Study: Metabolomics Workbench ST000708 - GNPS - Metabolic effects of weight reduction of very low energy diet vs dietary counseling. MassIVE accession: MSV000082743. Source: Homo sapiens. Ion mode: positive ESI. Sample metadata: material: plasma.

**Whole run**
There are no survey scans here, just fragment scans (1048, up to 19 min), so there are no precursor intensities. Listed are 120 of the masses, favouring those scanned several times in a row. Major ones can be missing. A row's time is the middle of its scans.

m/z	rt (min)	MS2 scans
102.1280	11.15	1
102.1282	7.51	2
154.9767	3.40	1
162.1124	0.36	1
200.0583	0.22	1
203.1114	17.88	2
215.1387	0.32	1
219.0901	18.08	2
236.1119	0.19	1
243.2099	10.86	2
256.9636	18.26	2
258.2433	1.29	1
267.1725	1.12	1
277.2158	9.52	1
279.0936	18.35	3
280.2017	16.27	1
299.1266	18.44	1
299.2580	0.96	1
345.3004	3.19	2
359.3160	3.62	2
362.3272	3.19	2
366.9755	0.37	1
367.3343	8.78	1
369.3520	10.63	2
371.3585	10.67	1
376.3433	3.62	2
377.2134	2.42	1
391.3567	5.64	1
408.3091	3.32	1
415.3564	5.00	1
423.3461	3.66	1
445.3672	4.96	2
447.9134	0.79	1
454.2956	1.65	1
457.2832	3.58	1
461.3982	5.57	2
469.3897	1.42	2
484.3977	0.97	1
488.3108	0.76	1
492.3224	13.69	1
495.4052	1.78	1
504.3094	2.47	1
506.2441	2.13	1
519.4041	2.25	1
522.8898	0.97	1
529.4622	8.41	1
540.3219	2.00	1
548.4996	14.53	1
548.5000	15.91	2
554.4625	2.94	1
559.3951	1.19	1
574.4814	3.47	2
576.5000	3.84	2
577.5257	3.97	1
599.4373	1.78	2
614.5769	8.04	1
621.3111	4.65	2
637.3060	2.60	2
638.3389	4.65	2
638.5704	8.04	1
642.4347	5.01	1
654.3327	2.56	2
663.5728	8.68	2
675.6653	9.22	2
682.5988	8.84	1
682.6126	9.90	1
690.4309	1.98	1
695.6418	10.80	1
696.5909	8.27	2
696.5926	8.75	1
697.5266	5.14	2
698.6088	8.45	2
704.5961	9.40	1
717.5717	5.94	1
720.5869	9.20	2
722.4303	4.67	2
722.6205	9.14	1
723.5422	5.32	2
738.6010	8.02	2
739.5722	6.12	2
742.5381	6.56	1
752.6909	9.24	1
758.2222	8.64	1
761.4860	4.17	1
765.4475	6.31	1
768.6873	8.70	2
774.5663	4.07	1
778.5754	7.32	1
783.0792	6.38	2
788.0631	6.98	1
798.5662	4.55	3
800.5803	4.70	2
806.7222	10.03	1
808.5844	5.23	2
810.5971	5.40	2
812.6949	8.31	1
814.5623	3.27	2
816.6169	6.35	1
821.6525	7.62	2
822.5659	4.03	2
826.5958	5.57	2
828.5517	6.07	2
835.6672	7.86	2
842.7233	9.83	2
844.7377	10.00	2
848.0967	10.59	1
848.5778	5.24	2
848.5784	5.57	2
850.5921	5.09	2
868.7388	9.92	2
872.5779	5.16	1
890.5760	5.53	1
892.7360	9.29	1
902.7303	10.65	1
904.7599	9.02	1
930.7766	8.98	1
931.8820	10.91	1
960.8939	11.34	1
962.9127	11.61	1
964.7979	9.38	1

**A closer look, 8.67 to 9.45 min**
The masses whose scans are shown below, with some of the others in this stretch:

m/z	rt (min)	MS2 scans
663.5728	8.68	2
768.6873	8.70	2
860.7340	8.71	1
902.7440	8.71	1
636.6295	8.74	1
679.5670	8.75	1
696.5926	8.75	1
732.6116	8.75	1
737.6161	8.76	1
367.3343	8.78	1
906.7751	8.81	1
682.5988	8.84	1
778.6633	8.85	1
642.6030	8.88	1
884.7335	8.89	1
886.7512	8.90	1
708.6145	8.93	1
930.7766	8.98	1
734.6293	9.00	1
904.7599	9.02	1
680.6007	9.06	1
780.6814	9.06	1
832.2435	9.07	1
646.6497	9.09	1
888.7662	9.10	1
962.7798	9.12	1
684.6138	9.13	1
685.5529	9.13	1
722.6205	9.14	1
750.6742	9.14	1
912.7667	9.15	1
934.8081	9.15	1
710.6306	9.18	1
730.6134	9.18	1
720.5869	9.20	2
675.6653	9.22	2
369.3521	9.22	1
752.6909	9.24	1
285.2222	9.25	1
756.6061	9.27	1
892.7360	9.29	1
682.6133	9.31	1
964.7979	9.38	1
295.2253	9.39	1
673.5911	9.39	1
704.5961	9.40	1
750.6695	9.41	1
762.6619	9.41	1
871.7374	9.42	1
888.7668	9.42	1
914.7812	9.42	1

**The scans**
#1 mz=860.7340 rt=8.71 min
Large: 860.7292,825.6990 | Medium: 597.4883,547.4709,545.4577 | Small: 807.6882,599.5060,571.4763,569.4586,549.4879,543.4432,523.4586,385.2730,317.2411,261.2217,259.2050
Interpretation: Likely formula C53H94O7 ([M+NH4]+, ion C53H98NO7+). Confidence 0.95.
Peak assignments: 860.7292 = C53H98NO7+ precursor | 825.6990 = C53H93O6+ (loss of H2O + NH3) | 807.6882 = C53H91O5+ (loss of 2 H2O + NH3) | 547.4709 = C35H63O4+ | 545.4577 = C35H61O4+

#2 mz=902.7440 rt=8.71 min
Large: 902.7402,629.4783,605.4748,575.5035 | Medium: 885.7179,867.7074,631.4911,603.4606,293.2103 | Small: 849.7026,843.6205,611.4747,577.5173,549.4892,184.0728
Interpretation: Ion formula probably C55H100NO8+.
Peak assignments: 902.7402 = C55H100NO8+ precursor | 885.7179 = C55H97O8+ (loss of NH3) | 867.7074 = C55H95O7+ (loss of H2O + NH3) | 631.4911 = C39H67O6+ | 629.4783 = C39H65O6+ | 605.4748 = C37H65O6+ | 603.4606 = C37H63O6+ | 575.5035 = C37H67O4+ | 549.4892 = C35H65O4+ | 293.2103 = C18H29O3+

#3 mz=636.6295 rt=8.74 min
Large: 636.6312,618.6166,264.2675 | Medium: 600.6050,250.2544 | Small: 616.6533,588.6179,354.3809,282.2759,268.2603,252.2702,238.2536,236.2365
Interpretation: A weak lead: Cer 41:1;O2, C41H81NO3, [M+H]+. Confidence 0.55.
Peak assignments: 636.6312 = C41H82NO3+ precursor | 618.6166 = C41H80NO2+ (loss of H2O) | 600.6050 = C41H78NO+ (loss of 2 H2O) | 264.2675 = C18H34N+ | 250.2544 = C17H32N+

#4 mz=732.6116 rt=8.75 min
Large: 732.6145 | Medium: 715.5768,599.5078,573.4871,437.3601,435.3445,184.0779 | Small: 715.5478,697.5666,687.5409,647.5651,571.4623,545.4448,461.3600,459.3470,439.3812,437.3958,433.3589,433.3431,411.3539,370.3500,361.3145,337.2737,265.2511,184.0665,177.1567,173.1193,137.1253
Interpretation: The ion is C45H82NO6+. Confidence 0.91. Class: Glycerolipids. A better scan would help confirm this.
Peak assignments: 732.6145 = C45H82NO6+ precursor | 647.5651 = C44H73NO2+• | 599.5078 = C42H65NO+• | 573.4871 = C37H65O4+ (loss of C8H17NO2) | 545.4448 = C34H59NO4+• | 461.3600 = C29H49O4+ | 459.3470 = C29H47O4+ | 437.3601 = C27H49O4+ | 435.3445 = C27H47O4+ | 337.2737 = C21H37O3+ | 265.2511 = C18H33O+

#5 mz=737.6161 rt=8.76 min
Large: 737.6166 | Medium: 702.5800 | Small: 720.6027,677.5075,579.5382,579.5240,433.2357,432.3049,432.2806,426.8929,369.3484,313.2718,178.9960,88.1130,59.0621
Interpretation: Ion formula probably C47H81N2O4+. This ion alone may not settle the call.

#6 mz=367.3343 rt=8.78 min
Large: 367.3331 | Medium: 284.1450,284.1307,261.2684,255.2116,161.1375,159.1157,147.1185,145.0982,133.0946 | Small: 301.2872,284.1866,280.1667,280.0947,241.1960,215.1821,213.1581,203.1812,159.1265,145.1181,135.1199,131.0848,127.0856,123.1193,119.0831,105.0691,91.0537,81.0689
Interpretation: The ion is C27H43+. A better scan would help confirm this.

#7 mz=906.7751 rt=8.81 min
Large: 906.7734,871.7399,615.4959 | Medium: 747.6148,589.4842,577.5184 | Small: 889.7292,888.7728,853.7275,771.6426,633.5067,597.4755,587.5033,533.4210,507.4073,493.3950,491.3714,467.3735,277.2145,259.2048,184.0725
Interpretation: The ion is C55H104NO8+. Confidence 0.99. Class: Glycerolipids.
Peak assignments: 906.7734 = C55H104NO8+ precursor | 871.7399 = C55H99O7+ (loss of H2O + NH3) | 853.7275 = C55H97O6+ (loss of 2 H2O + NH3) | 747.6148 = C46H83O7+ (loss of C9H21NO) | 589.4842 = C37H65O5+ | 587.5033 = C38H67O4+ | 577.5184 = C37H69O4+ | 533.4210 = C33H57O5+ | 507.4073 = C31H55O5+ | 491.3714 = C30H51O5+ | 467.3735 = C28H51O5+ | 277.2145 = C18H29O2+

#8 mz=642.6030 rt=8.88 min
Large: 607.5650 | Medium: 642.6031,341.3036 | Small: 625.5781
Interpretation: Ion formula probably C39H80NO5+.
Peak assignments: 642.6031 = C39H80NO5+ precursor | 607.5650 = C39H75O4+ (loss of H2O + NH3) | 341.3036 = C21H41O3+

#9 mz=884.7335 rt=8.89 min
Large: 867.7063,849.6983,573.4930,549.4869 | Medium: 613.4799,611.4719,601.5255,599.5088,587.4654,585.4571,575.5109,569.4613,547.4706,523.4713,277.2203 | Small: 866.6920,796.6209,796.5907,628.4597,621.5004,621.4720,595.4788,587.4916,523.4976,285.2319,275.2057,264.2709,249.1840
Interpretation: Ion formula probably C55H98NO7+. A better scan would help confirm this. Confidence 0.72.
Peak assignments: 867.7063 = C55H95O7+ (loss of NH3) | 849.6983 = C55H93O6+ (loss of H2O + NH3) | 613.4799 = C39H65O5+ | 587.4654 = C37H63O5+ | 549.4869 = C35H65O4+ | 547.4706 = C35H63O4+ | 523.4713 = C33H63O4+ | 249.1840 = C16H25O2+

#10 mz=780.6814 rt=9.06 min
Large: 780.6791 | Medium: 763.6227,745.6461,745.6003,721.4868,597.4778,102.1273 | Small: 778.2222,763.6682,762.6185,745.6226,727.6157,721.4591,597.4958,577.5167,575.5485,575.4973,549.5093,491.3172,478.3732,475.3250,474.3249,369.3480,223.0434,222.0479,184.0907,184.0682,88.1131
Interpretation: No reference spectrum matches. No formula scored well. Precursor loses H2O + NH3 to 745.6461. Small ions: 102.1273 C6H16N+.

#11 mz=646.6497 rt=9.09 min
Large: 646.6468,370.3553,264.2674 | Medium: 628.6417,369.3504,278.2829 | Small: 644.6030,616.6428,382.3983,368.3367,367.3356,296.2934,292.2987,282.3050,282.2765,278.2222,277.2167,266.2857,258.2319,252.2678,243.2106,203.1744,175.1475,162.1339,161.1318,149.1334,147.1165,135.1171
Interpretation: Ion formula probably C43H84NO2+. Confidence 0.73.
Peak assignments: 646.6468 = C43H84NO2+ precursor | 628.6417 = C43H82NO+ (loss of H2O) | 296.2934 = C19H38NO+ | 292.2987 = C20H38N+ | 278.2829 = C19H36N+ | 277.2167 = C18H29O2+ | 264.2674 = C18H34N+ | 252.2678 = C17H34N+

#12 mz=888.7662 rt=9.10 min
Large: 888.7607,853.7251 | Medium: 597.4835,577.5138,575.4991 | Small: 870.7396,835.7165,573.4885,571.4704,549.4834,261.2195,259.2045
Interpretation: Likely formula C55H98O7 ([M+NH4]+, ion C55H102NO7+). Confidence 0.98.
Peak assignments: 888.7607 = C55H102NO7+ precursor | 853.7251 = C55H97O6+ (loss of H2O + NH3) | 835.7165 = C55H95O5+ (loss of 2 H2O + NH3) | 573.4885 = C37H65O4+ | 571.4704 = C37H63O4+

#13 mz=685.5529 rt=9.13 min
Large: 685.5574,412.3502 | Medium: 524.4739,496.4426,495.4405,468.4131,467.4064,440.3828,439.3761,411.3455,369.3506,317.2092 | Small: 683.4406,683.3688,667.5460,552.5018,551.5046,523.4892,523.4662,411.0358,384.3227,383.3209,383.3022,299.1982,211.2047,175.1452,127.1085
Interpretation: The ion is C45H74NaO3+. This ion alone may not settle the call.

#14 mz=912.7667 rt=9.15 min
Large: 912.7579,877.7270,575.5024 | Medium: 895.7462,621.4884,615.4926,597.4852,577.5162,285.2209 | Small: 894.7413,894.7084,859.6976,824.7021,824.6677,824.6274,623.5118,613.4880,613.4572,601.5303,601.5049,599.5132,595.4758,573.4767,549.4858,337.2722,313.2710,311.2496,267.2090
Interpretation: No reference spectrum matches. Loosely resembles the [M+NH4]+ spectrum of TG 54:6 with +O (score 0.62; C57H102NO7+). No formula scored well. Precursor loses H2O + NH3 to 877.7270.

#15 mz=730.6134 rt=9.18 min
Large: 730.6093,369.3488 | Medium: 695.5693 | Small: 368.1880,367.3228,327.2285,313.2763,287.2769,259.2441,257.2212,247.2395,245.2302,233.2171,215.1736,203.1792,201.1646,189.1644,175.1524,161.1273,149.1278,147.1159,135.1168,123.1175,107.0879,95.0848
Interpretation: Ion formula probably C49H80NO3+. A better scan would help confirm this.

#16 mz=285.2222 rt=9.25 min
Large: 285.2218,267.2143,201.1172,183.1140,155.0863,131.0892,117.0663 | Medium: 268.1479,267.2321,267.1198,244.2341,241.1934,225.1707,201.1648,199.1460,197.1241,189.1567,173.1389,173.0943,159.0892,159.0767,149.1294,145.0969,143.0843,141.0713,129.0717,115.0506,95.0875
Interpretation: Ion formula probably C20H29O+.

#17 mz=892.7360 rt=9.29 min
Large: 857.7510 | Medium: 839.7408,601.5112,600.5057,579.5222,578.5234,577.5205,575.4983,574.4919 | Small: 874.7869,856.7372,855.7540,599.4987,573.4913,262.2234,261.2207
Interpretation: Ion formula probably C57H98NO6+. Some main peaks are unassigned, so the spectrum may be mixed.

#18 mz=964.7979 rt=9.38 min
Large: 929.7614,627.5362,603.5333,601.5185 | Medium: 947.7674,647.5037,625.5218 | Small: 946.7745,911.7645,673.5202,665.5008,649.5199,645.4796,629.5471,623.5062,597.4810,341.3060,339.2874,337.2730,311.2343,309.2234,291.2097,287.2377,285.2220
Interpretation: Ion formula probably C61H106NO7+.
Peak assignments: 947.7674 = C61H103O7+ (loss of NH3) | 929.7614 = C61H101O6+ (loss of H2O + NH3) | 647.5037 = C43H67O4+ | 627.5362 = C41H71O4+ | 625.5218 = C41H69O4+ | 603.5333 = C39H71O4+ | 601.5185 = C39H69O4+

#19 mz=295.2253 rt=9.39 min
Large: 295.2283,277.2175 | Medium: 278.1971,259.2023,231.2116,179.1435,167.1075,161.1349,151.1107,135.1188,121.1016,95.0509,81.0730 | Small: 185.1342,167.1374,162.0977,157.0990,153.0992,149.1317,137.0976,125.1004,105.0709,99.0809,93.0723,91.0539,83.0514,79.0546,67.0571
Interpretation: Likely formula C18H30O3 ([M+H]+, ion C18H31O3+). Confidence 0.84.
Peak assignments: 295.2283 = C18H31O3+ precursor | 277.2175 = C18H29O2+ (loss of H2O) | 231.2116 = C17H27+ (loss of CH2O2 + H2O) | 179.1435 = C12H19O+ (loss of C6H12O2) | 167.1075 = C10H15O2+ (loss of C8H16O) | 121.1016 = C9H13+ (loss of C9H18O3)

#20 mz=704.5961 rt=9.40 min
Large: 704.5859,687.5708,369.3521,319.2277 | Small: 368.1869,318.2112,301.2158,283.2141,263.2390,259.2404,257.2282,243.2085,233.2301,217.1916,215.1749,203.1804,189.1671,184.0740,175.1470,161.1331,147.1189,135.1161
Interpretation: Likely the lipid CE 20:5;O (C47H74O3, [M+NH4]+). Confidence 0.88.
Peak assignments: 687.5708 = C47H75O3+ (loss of NH3) | 369.3521 = C27H45+ | 319.2277 = C20H31O3+

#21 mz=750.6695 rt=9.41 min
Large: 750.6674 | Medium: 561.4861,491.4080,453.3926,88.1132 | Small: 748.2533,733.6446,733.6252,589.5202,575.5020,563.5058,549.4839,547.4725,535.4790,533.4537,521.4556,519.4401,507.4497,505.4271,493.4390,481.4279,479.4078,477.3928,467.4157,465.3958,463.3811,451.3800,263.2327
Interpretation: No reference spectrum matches. Candidate ion formulas, none certain: C45H88N3O5+ 0.19.

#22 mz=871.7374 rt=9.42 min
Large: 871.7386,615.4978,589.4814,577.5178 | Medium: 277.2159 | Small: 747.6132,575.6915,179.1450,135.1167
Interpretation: Ion formula probably C55H99O7+.
Peak assignments: 871.7386 = C55H99O7+ precursor | 615.4978 = C39H67O5+ | 589.4814 = C37H65O5+ | 577.5178 = C37H69O4+ | 277.2159 = C18H29O2+

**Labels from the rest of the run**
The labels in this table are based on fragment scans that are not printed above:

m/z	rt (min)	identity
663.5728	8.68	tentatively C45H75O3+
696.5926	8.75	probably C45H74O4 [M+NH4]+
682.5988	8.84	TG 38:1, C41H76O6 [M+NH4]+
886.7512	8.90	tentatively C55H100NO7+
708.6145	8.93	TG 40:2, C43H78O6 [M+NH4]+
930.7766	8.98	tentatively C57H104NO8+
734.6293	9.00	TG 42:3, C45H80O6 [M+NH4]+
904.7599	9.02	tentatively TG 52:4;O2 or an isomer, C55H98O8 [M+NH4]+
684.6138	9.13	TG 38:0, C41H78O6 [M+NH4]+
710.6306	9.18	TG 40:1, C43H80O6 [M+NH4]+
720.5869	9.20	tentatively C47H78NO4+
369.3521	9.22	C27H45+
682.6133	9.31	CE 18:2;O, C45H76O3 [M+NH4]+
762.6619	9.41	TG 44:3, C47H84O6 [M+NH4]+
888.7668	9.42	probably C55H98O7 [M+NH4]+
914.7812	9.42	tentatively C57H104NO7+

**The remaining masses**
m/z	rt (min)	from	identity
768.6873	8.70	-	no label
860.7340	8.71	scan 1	probably C53H94O7 [M+NH4]+
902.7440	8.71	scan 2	tentatively C55H100NO8+
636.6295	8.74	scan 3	tentatively Cer 41:1;O2, C41H81NO3 [M+H]+
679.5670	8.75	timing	probably [M+H]+ of the molecule that gives 696.5926 (C45H74O4)
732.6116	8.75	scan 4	probably C45H82NO6+
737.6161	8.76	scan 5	tentatively C47H81N2O4+
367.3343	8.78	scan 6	probably C27H43+
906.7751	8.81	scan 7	C55H104NO8+
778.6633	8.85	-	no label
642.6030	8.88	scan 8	tentatively C39H80NO5+
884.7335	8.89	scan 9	tentatively C55H98NO7+
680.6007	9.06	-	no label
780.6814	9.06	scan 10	no label
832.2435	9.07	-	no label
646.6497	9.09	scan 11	tentatively C43H84NO2+
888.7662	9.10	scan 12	probably C55H98O7 [M+NH4]+
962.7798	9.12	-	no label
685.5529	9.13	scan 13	probably C45H74NaO3+
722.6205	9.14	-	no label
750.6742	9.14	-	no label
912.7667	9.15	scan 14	no label
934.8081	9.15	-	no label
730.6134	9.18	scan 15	tentatively C49H80NO3+
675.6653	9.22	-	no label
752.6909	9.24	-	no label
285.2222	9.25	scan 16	tentatively C20H29O+
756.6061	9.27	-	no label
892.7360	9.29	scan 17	tentatively C57H98NO6+ (the spectrum may be mixed)
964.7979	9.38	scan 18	tentatively C61H106NO7+
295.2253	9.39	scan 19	probably C18H30O3 [M+H]+
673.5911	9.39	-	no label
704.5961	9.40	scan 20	likely CE 20:5;O, C47H74O3 [M+NH4]+
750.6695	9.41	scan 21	no label
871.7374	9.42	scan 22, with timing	probably [M+H]+ of the molecule that gives 888.7668 (C55H98O7)

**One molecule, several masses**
- At 8.75 min, 2 masses probably come from one molecule, C45H74O4: 696.5926 [M+NH4]+ and 679.5670 [M+H]+.
- At 9.42 min, 2 masses probably come from one molecule, C55H98O7: 888.7668 [M+NH4]+ and 871.7374 [M+H]+.